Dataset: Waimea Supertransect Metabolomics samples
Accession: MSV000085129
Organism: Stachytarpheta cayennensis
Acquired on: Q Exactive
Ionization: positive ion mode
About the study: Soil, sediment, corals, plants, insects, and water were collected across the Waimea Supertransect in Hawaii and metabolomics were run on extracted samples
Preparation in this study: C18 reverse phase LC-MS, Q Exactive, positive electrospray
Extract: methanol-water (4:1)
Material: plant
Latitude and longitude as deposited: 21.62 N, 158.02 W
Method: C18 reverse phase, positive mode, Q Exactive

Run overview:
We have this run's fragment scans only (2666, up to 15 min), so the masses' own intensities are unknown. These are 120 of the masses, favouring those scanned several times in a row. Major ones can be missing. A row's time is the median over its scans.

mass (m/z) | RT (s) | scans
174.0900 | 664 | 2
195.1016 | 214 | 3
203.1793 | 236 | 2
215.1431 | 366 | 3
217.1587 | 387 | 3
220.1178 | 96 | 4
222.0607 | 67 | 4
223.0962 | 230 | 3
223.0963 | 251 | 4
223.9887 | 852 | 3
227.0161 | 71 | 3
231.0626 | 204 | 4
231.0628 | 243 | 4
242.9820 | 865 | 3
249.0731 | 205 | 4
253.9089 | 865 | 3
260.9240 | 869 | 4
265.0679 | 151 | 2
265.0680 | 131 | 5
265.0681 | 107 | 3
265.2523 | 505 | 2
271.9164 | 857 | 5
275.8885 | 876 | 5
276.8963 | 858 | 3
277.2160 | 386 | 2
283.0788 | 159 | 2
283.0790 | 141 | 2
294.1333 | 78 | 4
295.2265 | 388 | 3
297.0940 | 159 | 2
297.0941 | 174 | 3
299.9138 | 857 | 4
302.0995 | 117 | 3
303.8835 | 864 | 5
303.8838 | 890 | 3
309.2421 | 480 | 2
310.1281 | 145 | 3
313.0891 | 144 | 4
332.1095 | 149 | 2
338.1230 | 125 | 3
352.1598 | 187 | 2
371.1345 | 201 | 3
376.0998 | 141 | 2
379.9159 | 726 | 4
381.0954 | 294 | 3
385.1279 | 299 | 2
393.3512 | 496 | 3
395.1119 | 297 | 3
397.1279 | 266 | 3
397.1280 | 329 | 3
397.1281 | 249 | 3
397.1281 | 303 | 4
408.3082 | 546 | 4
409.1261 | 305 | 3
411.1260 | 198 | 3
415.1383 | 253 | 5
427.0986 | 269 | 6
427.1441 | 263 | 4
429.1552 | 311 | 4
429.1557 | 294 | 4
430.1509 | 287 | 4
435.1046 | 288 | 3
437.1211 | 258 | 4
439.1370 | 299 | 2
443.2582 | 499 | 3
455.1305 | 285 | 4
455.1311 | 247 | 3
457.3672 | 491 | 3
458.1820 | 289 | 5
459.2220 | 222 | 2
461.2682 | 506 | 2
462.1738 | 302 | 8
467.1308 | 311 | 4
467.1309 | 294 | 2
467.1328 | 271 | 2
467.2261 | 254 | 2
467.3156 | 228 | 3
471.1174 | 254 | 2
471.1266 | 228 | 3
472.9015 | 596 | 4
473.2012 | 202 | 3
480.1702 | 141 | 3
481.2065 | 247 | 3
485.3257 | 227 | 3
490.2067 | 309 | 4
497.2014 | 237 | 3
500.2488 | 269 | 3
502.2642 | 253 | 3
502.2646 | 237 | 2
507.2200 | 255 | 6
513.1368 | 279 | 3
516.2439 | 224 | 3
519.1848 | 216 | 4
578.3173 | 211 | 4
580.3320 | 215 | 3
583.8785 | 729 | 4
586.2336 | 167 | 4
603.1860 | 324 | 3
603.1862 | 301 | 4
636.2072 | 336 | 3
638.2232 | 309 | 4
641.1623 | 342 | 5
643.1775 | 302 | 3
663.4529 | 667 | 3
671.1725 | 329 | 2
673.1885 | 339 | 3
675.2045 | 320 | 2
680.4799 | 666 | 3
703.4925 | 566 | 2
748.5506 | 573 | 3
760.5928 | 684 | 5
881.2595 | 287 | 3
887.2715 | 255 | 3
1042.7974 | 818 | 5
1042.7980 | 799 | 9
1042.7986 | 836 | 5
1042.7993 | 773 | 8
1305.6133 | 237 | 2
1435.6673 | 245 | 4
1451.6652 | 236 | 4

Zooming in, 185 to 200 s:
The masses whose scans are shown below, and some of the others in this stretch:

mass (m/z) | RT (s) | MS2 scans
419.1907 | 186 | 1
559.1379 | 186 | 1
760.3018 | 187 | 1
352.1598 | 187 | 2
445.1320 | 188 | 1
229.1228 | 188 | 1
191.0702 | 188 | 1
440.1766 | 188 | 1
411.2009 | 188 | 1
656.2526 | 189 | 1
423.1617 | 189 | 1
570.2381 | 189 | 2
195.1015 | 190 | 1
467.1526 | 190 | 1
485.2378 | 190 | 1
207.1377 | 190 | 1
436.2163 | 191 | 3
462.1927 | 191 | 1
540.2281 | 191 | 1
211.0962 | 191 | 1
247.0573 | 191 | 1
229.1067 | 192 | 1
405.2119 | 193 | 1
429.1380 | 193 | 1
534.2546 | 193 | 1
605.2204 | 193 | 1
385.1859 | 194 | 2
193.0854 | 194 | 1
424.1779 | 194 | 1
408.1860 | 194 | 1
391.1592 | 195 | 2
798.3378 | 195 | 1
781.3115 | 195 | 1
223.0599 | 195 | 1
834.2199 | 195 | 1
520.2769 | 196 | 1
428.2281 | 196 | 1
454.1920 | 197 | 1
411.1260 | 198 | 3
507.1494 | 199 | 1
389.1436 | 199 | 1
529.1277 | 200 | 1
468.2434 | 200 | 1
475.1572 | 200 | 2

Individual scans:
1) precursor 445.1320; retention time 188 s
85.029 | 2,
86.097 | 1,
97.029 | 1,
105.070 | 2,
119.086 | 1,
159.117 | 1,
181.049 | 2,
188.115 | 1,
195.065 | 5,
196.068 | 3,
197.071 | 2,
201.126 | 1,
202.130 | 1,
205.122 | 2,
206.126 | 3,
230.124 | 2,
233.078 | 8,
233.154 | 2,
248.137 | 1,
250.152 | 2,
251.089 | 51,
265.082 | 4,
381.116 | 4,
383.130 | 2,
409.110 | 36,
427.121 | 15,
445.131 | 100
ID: Ion formula probably C17H26NaO12+. This ion alone may not settle the call.
Fragment ions: m/z 445.131 precursor; m/z 427.121 C17H24NaO11+ (H2O lost); m/z 381.116 C16H22NaO9+ (CH2O2 + H2O lost); m/z 251.089 C11H16NaO5+; m/z 233.078 C11H14NaO4+; m/z 205.122 C13H17O2+; m/z 195.065 C10H11O4+; m/z 105.070 C8H9+

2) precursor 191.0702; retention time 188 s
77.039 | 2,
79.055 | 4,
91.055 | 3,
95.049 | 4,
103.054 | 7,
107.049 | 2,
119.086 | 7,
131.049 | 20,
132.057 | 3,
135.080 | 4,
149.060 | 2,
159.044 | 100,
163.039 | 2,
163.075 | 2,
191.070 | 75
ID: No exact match. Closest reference: Sinapyl alcohol, COc1cc(C=CCO)cc(OC)c1O ([M+H-H2O]+ 193.0859), shifted by -2.0157 (-H2). That gives C11H11O3+. Treat the relationship as a lead only.
Fragment ions: m/z 191.070 precursor; m/z 163.075 C10H11O2+ (CO lost); m/z 163.039 C9H7O3+ (C2H4 lost); m/z 159.044 C10H7O2+ (CH4O lost); m/z 149.060 C9H9O2+ (C2H2O lost); m/z 135.080 C9H11O+ (C2O2 lost); m/z 131.049 C9H7O+ (C2H4O2 lost); m/z 119.086 C9H11+ (C2O3 lost); m/z 107.049 C7H7O+ (C4H4O2 lost); m/z 103.054 C8H7+ (C3H4O3 lost); m/z 95.049 C6H7O+ (C5H4O2 lost); m/z 91.055 C7H7+; m/z 79.055 C6H7+; m/z 77.039 C6H5+

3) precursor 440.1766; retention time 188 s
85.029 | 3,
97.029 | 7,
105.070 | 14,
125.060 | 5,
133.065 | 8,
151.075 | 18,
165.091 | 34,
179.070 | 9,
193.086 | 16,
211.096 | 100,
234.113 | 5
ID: Likely formula C17H26O12 ([M+NH4]+, ion C17H30NO12+).
Fragment ions: m/z 234.113 C13H16NO3+; m/z 211.096 C11H15O4+; m/z 193.086 C11H13O3+; m/z 179.070 C10H11O3+; m/z 165.091 C10H13O2+; m/z 151.075 C9H11O2+; m/z 133.065 C9H9O+; m/z 125.060 C7H9O2+; m/z 105.070 C8H9+; m/z 97.029 C5H5O2+

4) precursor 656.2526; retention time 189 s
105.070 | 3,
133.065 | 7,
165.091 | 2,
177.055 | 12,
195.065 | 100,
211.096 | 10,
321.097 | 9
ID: Ranked ion formulas (unconfirmed): C28H43NNaO15+, score 0.33; C23H47NO18P+, score 0.26; C30H42NO15+, score 0.11.

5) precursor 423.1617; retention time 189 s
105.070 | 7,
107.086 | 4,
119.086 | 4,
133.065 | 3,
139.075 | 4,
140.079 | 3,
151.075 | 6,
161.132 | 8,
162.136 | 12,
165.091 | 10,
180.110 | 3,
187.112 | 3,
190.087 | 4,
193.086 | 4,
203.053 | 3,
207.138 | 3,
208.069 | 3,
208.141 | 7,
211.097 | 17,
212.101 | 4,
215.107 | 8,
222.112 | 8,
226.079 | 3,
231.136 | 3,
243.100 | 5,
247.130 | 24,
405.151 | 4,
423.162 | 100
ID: Ion formula probably C19H28NaO9+. This scan alone may not settle the call.
Fragment ions: m/z 423.162 precursor; m/z 405.151 C19H26NaO8+ (H2O lost); m/z 247.130 C13H20NaO3+; m/z 243.100 C13H16NaO3+; m/z 231.136 C13H20NaO2+; m/z 215.107 C14H15O2+; m/z 211.097 C11H15O4+; m/z 207.138 C13H19O2+; m/z 203.053 C6H12NaO6+; m/z 193.086 C11H13O3+; m/z 187.112 C13H15O+; m/z 165.091 C10H13O2+; m/z 161.132 C12H17+; m/z 151.075 C9H11O2+; m/z 139.075 C8H11O2+; m/z 133.065 C9H9O+; m/z 119.086 C9H11+; m/z 107.086 C8H11+; m/z 105.070 C8H9+

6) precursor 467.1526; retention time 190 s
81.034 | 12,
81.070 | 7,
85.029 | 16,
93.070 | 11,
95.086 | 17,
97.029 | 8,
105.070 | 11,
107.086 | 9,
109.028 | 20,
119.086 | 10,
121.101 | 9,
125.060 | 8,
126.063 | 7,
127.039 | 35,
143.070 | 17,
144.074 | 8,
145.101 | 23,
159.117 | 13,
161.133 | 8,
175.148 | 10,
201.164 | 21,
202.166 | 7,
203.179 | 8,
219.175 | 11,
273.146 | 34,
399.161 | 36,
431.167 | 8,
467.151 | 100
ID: Likely formula C20H28O11 ([M+Na]+, ion C20H28NaO11+). This ion alone may not settle the call.
Fragment ions: m/z 467.151 precursor; m/z 273.146 C15H22NaO3+; m/z 219.175 C15H23O+; m/z 203.179 C15H23+; m/z 201.164 C15H21+; m/z 175.148 C13H19+; m/z 161.133 C12H17+; m/z 159.117 C12H15+; m/z 145.101 C11H13+; m/z 143.070 C7H11O3+; m/z 127.039 C6H7O3+; m/z 125.060 C7H9O2+; m/z 121.101 C9H13+; m/z 119.086 C9H11+; m/z 109.028 C6H5O2+; m/z 107.086 C8H11+; m/z 105.070 C8H9+; m/z 97.029 C5H5O2+; m/z 95.086 C7H11+; m/z 93.070 C7H9+; m/z 85.029 C4H5O2+; m/z 81.070 C6H9+; m/z 81.034 C5H5O+

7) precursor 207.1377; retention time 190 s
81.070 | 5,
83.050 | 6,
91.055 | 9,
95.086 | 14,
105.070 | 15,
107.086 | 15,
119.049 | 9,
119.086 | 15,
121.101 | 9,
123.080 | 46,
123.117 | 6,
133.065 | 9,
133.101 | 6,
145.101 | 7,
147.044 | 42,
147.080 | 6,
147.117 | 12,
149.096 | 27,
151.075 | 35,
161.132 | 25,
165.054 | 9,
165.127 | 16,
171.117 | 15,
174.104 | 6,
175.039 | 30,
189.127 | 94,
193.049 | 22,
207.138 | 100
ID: The ion is C13H19O2+.
Fragment ions: m/z 207.138 precursor; m/z 189.127 C13H17O+ (H2O lost); m/z 171.117 C13H15+ (2 H2O lost); m/z 165.127 C11H17O+ (C2H2O lost); m/z 161.132 C12H17+ (CH2O2 lost); m/z 151.075 C9H11O2+ (C4H8 lost); m/z 149.096 C10H13O+ (C3H6O lost); m/z 147.117 C11H15+ (C2H4O2 lost); m/z 147.080 C10H11O+ (C3H8O lost); m/z 145.101 C11H13+ (C2H6O2 lost); m/z 133.101 C10H13+ (C3H6O2 lost); m/z 133.065 C9H9O+ (C4H10O lost); m/z 123.117 C9H15+ (C4H4O2 lost); m/z 123.080 C8H11O+ (C5H8O lost); m/z 121.101 C9H13+ (C4H6O2 lost); m/z 119.086 C9H11+ (C4H8O2 lost); m/z 119.049 C8H7O+ (C5H12O lost); m/z 107.086 C8H11+; m/z 105.070 C8H9+; m/z 95.086 C7H11+; m/z 91.055 C7H7+; m/z 83.050 C5H7O+; m/z 81.070 C6H9+

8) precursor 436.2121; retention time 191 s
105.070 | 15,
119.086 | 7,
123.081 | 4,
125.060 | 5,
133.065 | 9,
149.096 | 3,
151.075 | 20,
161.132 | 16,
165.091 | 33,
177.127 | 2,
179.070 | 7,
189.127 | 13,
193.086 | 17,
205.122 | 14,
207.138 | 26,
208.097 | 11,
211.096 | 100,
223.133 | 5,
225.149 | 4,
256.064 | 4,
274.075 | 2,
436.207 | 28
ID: Ranked ion formulas (unconfirmed): C26H30NO5+, score 0.85; C21H35NNaO5S+, score 0.10. Assuming C26H30NO5+: fragment formulas: 225.149 C13H21O3+, 223.133 C13H19O3+, 211.096 C11H15O4+, 208.097 C11H14NO3+, 207.138 C13H19O2+, 205.122 C13H17O2+, 193.086 C11H13O3+, 189.127 C13H17O+, 179.070 C10H11O3+, 165.091 C10H13O2+, 161.132 C12H17+, 151.075 C9H11O2+, 133.065 C9H9O+, 125.060 C7H9O2+, 119.086 C9H11+, 105.070 C8H9+.

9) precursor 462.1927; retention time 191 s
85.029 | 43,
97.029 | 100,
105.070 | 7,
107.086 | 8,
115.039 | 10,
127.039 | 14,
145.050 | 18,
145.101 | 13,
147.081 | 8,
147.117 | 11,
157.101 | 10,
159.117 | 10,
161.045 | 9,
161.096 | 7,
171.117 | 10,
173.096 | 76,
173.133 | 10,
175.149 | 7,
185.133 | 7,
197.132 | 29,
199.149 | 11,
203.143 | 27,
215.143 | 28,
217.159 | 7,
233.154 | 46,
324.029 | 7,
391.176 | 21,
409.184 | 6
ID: Low-mass fragments fit 173.133 C13H17+, 171.117 C13H15+, 161.045 C6H9O5+, 159.117 C12H15+, 157.101 C12H13+, 147.117 C11H15+, 145.101 C11H13+, 145.050 C6H9O4+, 127.039 C6H7O3+, 115.039 C5H7O3+, 107.086 C8H11+, 105.070 C8H9+, 97.029 C5H5O2+, 85.029 C4H5O2+.

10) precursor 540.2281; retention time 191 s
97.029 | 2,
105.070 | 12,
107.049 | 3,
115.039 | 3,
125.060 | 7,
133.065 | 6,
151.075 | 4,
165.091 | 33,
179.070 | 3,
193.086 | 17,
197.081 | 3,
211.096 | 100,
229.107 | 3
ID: Likely formula C22H34O14 ([M+NH4]+, ion C22H38NO14+). Likely class: Prenol lipids.
Fragment ions: m/z 211.096 C11H15O4+; m/z 193.086 C11H13O3+; m/z 165.091 C10H13O2+; m/z 133.065 C9H9O+; m/z 125.060 C7H9O2+; m/z 105.070 C8H9+

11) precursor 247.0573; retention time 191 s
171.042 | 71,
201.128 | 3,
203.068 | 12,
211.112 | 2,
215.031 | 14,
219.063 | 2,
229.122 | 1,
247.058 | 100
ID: Likely formula C11H12O5 ([M+Na]+, ion C11H12NaO5+).
Fragment ions: m/z 247.058 precursor; m/z 215.031 C10H8NaO4+ (CH4O lost); m/z 203.068 C10H12NaO3+ (CO2 lost); m/z 171.042 C9H8NaO2+ (C2H4O3 lost)

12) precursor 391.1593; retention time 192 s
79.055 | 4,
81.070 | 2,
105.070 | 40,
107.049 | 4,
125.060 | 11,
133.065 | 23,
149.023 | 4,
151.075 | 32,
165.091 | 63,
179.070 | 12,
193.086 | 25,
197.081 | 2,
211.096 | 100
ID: Likely formula C17H26O10 ([M+H]+, ion C17H27O10+). Likely class: Prenol lipids.
Fragment ions: m/z 211.096 C11H15O4+; m/z 193.086 C11H13O3+; m/z 179.070 C10H11O3+; m/z 165.091 C10H13O2+; m/z 151.075 C9H11O2+; m/z 149.023 C8H5O3+; m/z 133.065 C9H9O+; m/z 125.060 C7H9O2+; m/z 105.070 C8H9+
Candidates for C17H26O10 [M+H]+, with the chance of each: Mussaenoside, COC(=O)C1=COC(OC2OC(CO)C(O)C(O)C2O)C2C1CCC2(C)O, p=0.17; COC(=O)C1COC(OC2OC(CO)C(O)C(O)C2O)C2C(CO)=CCC12, p=0.08; COC(=O)C1COC(=O)C2C(C)CC(OC3OC(CO)C(O)C(O)C3O)C12, p=0.05; COC(=O)C1=COC(OCC2OC(O)C(O)C(O)C2O)C2C1CCC2(C)O, p=0.05; not listed, p=0.65

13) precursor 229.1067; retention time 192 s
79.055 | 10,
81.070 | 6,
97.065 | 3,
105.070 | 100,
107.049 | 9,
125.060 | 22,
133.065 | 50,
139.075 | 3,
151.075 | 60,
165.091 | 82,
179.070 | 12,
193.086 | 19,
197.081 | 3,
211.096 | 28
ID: Likely formula C11H16O5 ([M+H]+, ion C11H17O5+).
Fragment ions: m/z 211.096 C11H15O4+ (H2O lost); m/z 193.086 C11H13O3+ (2 H2O lost); m/z 179.070 C10H11O3+; m/z 165.091 C10H13O2+ (CH2O2 + H2O lost); m/z 151.075 C9H11O2+ (C2H6O3 lost); m/z 133.065 C9H9O+; m/z 125.060 C7H9O2+; m/z 107.049 C7H7O+; m/z 105.070 C8H9+; m/z 81.070 C6H9+; m/z 79.055 C6H7+
Candidates for C11H16O5 [M+H]+, with the chance of each: COC(=O)C1C(O)CCC2C(C)OC(=O)C21, p=0.08; COC(=O)C1COC(=O)C2C(C)C(O)CC12, p=0.04; not listed, p=0.88

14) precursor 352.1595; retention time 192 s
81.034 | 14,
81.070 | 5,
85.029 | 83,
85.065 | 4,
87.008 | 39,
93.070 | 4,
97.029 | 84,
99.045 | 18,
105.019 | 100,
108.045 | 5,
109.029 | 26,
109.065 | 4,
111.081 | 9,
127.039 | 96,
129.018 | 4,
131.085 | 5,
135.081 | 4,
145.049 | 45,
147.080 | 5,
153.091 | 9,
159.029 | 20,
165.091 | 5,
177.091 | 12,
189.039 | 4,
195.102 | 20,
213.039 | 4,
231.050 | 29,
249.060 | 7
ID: Likely formula C14H22O9 ([M+NH4]+, ion C14H26NO9+).
Fragment ions: m/z 249.060 C9H13O8+; m/z 195.102 C11H15O3+; m/z 189.039 C7H9O6+; m/z 177.091 C11H13O2+; m/z 165.091 C10H13O2+; m/z 159.029 C6H7O5+; m/z 153.091 C9H13O2+; m/z 147.080 C10H11O+; m/z 145.049 C6H9O4+; m/z 131.085 C10H11+; m/z 127.039 C6H7O3+; m/z 111.081 C7H11O+; m/z 109.029 C6H5O2+; m/z 105.019 C3H5O4+; m/z 99.045 C5H7O2+; m/z 97.029 C5H5O2+; m/z 93.070 C7H9+; m/z 87.008 C3H3O3+; m/z 85.065 C5H9O+; m/z 85.029 C4H5O2+; m/z 81.070 C6H9+; m/z 81.034 C5H5O+

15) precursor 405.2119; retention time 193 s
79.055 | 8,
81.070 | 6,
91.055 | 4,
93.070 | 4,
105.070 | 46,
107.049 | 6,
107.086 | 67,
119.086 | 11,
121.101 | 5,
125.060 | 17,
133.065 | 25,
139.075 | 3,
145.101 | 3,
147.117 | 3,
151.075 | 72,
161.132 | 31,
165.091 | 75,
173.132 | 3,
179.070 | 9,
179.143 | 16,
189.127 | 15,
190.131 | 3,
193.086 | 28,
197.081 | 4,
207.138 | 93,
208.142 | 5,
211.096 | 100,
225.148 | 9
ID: Likely formula C19H32O9 ([M+H]+, ion C19H33O9+).
Fragment ions: m/z 225.148 C13H21O3+; m/z 211.096 C11H15O4+; m/z 207.138 C13H19O2+; m/z 197.081 C10H13O4+; m/z 193.086 C11H13O3+; m/z 189.127 C13H17O+; m/z 179.143 C12H19O+; m/z 179.070 C10H11O3+; m/z 165.091 C10H13O2+; m/z 161.132 C12H17+; m/z 151.075 C9H11O2+; m/z 133.065 C9H9O+; m/z 125.060 C7H9O2+; m/z 121.101 C9H13+; m/z 119.086 C9H11+; m/z 107.086 C8H11+; m/z 107.049 C7H7O+; m/z 105.070 C8H9+; m/z 93.070 C7H9+; m/z 91.055 C7H7+; m/z 81.070 C6H9+; m/z 79.055 C6H7+

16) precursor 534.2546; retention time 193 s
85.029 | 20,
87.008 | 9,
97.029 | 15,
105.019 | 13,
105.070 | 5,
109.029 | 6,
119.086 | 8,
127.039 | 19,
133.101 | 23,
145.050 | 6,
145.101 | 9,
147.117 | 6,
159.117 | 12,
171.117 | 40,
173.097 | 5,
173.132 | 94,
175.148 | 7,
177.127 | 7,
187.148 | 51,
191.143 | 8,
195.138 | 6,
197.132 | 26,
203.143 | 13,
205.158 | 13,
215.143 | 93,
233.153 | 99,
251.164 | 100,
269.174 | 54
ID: Likely formula C24H36O12 ([M+NH4]+, ion C24H40NO12+).
Fragment ions: m/z 269.174 C15H25O4+; m/z 251.164 C15H23O3+; m/z 233.153 C15H21O2+; m/z 215.143 C15H19O+; m/z 205.158 C14H21O+; m/z 203.143 C14H19O+; m/z 197.132 C15H17+; m/z 195.138 C12H19O2+; m/z 191.143 C13H19O+; m/z 187.148 C14H19+; m/z 177.127 C12H17O+; m/z 175.148 C13H19+; m/z 173.132 C13H17+; m/z 173.097 C12H13O+; m/z 171.117 C13H15+; m/z 159.117 C12H15+; m/z 147.117 C11H15+; m/z 145.101 C11H13+; m/z 145.050 C6H9O4+; m/z 133.101 C10H13+; m/z 127.039 C6H7O3+; m/z 119.086 C9H11+; m/z 109.029 C6H5O2+; m/z 105.070 C8H9+; m/z 105.019 C3H5O4+; m/z 97.029 C5H5O2+; m/z 87.008 C3H3O3+; m/z 85.029 C4H5O2+

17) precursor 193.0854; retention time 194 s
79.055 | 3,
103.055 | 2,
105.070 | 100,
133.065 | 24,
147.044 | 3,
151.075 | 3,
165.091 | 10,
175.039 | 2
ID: Elutes with scan 13, and the two masses fit one molecule, C11H16O5, as [M+H]+ there and [M+H-2H2O]+ here. That would make the ion C11H13O3+.
Fragment ions: m/z 165.091 C10H13O2+ (CO lost); m/z 133.065 C9H9O+ (C2H4O2 lost); m/z 105.070 C8H9+ (C3H4O3 lost)

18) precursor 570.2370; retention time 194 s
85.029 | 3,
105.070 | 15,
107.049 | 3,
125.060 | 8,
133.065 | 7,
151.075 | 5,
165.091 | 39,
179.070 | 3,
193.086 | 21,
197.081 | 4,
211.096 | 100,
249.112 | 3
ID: Likely formula C23H36O15 ([M+NH4]+, ion C23H40NO15+). Likely class: Prenol lipids.
Fragment ions: m/z 211.096 C11H15O4+; m/z 197.081 C10H13O4+; m/z 193.086 C11H13O3+; m/z 165.091 C10H13O2+; m/z 151.075 C9H11O2+; m/z 133.065 C9H9O+; m/z 125.060 C7H9O2+; m/z 105.070 C8H9+

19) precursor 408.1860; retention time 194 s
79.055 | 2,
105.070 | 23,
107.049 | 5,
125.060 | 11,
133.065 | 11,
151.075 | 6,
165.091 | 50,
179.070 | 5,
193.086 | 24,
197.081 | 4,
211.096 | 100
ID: Comes out with scan 12, and the two masses fit one molecule, C17H26O10, as [M+H]+ there and [M+NH4]+ here. That would make the ion C17H30NO10+.
Fragment ions: m/z 211.096 C11H15O4+; m/z 197.081 C10H13O4+; m/z 193.086 C11H13O3+; m/z 179.070 C10H11O3+; m/z 165.091 C10H13O2+; m/z 151.075 C9H11O2+; m/z 133.065 C9H9O+; m/z 125.060 C7H9O2+; m/z 107.049 C7H7O+; m/z 105.070 C8H9+
Candidates for C17H26O10 [M+NH4]+, with the chance of each: Mussaenoside, COC(=O)C1=COC(OC2OC(CO)C(O)C(O)C2O)C2C1CCC2(C)O, p=0.13; COC(=O)C1COC(OC2OC(CO)C(O)C(O)C2O)C2C(CO)=CCC12, p=0.09; not listed, p=0.78

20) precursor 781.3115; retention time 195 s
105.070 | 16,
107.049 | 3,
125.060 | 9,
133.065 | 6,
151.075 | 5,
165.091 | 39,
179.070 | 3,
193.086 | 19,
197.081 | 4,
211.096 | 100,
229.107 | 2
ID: Elutes with scan 12, and the two masses fit one molecule, C17H26O10, as [M+H]+ there and [2M+H]+ here. The ion is then C34H53O20+.
Fragment ions: m/z 211.096 C11H15O4+; m/z 197.081 C10H13O4+; m/z 193.086 C11H13O3+; m/z 165.091 C10H13O2+; m/z 151.075 C9H11O2+; m/z 133.065 C9H9O+; m/z 125.060 C7H9O2+; m/z 105.070 C8H9+
Candidates for C34H52O20 [M+H]+, with the chance of each: CC(=O)OC1(C)CC(O)C2C=COC(OC3OC(COC4CC5C(O)CC(C)(OC(C)=O)C5C(OC5OC(CO)C(O)C(O)C5O)O4)C(O)C(O)C3O)C21, p=0.17; CC(=O)OC1(C)CC(O)C2C=COC(OC3OC(CO)C(O)C(OC4CC5C(O)CC(C)(OC(C)=O)C5C(OC5OC(CO)C(O)C(O)C5O)O4)C3O)C21, p=0.07; not listed, p=0.76

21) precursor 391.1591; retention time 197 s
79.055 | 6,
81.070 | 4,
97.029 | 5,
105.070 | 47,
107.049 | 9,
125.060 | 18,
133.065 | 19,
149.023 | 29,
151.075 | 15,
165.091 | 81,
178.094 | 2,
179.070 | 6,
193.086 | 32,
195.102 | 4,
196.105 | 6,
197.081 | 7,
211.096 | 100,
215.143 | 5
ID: Likely formula C17H26O10 ([M+H]+, ion C17H27O10+). Likely class: Prenol lipids.
Fragment ions: m/z 215.143 C15H19O+; m/z 211.096 C11H15O4+; m/z 197.081 C10H13O4+; m/z 193.086 C11H13O3+; m/z 179.070 C10H11O3+; m/z 165.091 C10H13O2+; m/z 151.075 C9H11O2+; m/z 149.023 C8H5O3+; m/z 133.065 C9H9O+; m/z 125.060 C7H9O2+; m/z 107.049 C7H7O+; m/z 105.070 C8H9+; m/z 97.029 C5H5O2+; m/z 79.055 C6H7+
Candidates for C17H26O10 [M+H]+, with the chance of each: Mussaenoside, COC(=O)C1=COC(OC2OC(CO)C(O)C(O)C2O)C2C1CCC2(C)O, p=0.17; COC(=O)C1COC(OC2OC(CO)C(O)C(O)C2O)C2C(CO)=CCC12, p=0.08; COC(=O)C1COC(=O)C2C(C)CC(OC3OC(CO)C(O)C(O)C3O)C12, p=0.05; COC(=O)C1=COC(OCC2OC(O)C(O)C(O)C2O)C2C1CCC2(C)O, p=0.05; not listed, p=0.65

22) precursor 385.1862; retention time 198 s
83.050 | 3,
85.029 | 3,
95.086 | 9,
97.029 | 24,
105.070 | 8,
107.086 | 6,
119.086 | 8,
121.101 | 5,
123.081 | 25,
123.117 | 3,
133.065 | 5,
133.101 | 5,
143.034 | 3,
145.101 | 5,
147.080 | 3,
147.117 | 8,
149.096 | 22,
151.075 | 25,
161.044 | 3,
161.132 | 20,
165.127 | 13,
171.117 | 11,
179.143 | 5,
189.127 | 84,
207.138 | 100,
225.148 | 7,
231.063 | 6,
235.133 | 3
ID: Likely formula C19H28O8 ([M+H]+, ion C19H29O8+).
Fragment ions: m/z 225.148 C13H21O3+; m/z 207.138 C13H19O2+; m/z 189.127 C13H17O+; m/z 179.143 C12H19O+; m/z 171.117 C13H15+; m/z 165.127 C11H17O+; m/z 161.132 C12H17+; m/z 151.075 C9H11O2+; m/z 149.096 C10H13O+; m/z 147.117 C11H15+; m/z 145.101 C11H13+; m/z 133.101 C10H13+; m/z 133.065 C9H9O+; m/z 123.081 C8H11O+; m/z 121.101 C9H13+; m/z 119.086 C9H11+; m/z 107.086 C8H11+; m/z 105.070 C8H9+; m/z 97.029 C5H5O2+; m/z 95.086 C7H11+

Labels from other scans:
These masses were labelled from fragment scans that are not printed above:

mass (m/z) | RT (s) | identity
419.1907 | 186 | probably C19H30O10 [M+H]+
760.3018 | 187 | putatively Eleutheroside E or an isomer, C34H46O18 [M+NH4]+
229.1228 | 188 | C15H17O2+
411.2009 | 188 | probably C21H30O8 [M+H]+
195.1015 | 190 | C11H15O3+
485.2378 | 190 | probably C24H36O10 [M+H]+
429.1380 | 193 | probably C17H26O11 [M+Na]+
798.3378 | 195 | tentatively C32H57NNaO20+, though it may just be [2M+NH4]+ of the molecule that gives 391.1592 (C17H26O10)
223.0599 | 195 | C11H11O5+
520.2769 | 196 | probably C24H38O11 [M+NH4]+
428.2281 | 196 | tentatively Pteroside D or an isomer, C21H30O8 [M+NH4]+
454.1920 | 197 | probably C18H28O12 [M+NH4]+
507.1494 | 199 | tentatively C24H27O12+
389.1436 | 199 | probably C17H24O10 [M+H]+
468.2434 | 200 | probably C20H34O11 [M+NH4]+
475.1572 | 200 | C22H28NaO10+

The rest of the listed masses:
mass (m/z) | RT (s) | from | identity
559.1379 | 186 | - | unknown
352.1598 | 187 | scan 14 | probably C14H22O9 [M+NH4]+
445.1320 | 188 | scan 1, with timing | probably [M+Na]+ of the molecule that gives 440.1766 (C17H26O12)
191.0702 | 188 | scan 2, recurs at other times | C11H11O3+ (perhaps background, or a peak's tail)
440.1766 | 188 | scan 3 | probably C17H26O12 [M+NH4]+
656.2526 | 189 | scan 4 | unknown
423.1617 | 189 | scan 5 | tentatively C19H28NaO9+
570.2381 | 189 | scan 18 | probably C23H36O15 [M+NH4]+
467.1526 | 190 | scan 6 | probably C20H28O11 [M+Na]+
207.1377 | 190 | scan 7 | C13H19O2+
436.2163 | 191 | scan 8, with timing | probably [M+NH4]+ of the molecule that gives 419.1907 (C19H30O10)
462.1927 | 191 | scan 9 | unknown
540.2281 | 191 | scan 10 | probably C22H34O14 [M+NH4]+
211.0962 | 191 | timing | probably [M+H-H2O]+ of the molecule that gives 229.1067 (C11H16O5)
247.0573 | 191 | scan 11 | probably C11H12O5 [M+Na]+
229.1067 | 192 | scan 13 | probably C11H16O5 [M+H]+
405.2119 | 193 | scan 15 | probably C19H32O9 [M+H]+
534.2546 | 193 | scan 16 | probably C24H36O12 [M+NH4]+
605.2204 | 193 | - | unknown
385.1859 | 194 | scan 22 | probably C19H28O8 [M+H]+
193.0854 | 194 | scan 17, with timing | probably [M+H-2H2O]+ of the molecule that gives 229.1067 (C11H16O5)
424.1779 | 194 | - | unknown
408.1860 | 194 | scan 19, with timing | probably [M+NH4]+ of the molecule that gives 391.1592 (C17H26O10)
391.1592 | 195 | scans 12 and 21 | probably C17H26O10 [M+H]+
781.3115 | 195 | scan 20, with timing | probably [2M+H]+ of the molecule that gives 391.1592 (C17H26O10)
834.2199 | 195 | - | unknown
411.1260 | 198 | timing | probably [M+Na]+ of the molecule that gives 389.1436 (C17H24O10)
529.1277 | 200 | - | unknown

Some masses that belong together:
- At 186 s, 2 masses probably come from one molecule, C19H30O10: 419.1907 [M+H]+ and 436.2163 [M+NH4]+.
- At 188 s, 2 masses probably come from one molecule, C17H26O12: 440.1766 [M+NH4]+ and 445.1320 [M+Na]+.
- At 192 s, 3 masses probably come from one molecule, C11H16O5: 229.1067 [M+H]+, 211.0962 [M+H-H2O]+ and 193.0854 [M+H-2H2O]+.
- At 195 s, 3 masses probably come from one molecule, C17H26O10: 391.1592 [M+H]+, 408.1860 [M+NH4]+ and 781.3115 [2M+H]+.
- At 199 s, 2 masses probably come from one molecule, C17H24O10: 389.1436 [M+H]+ and 411.1260 [M+Na]+.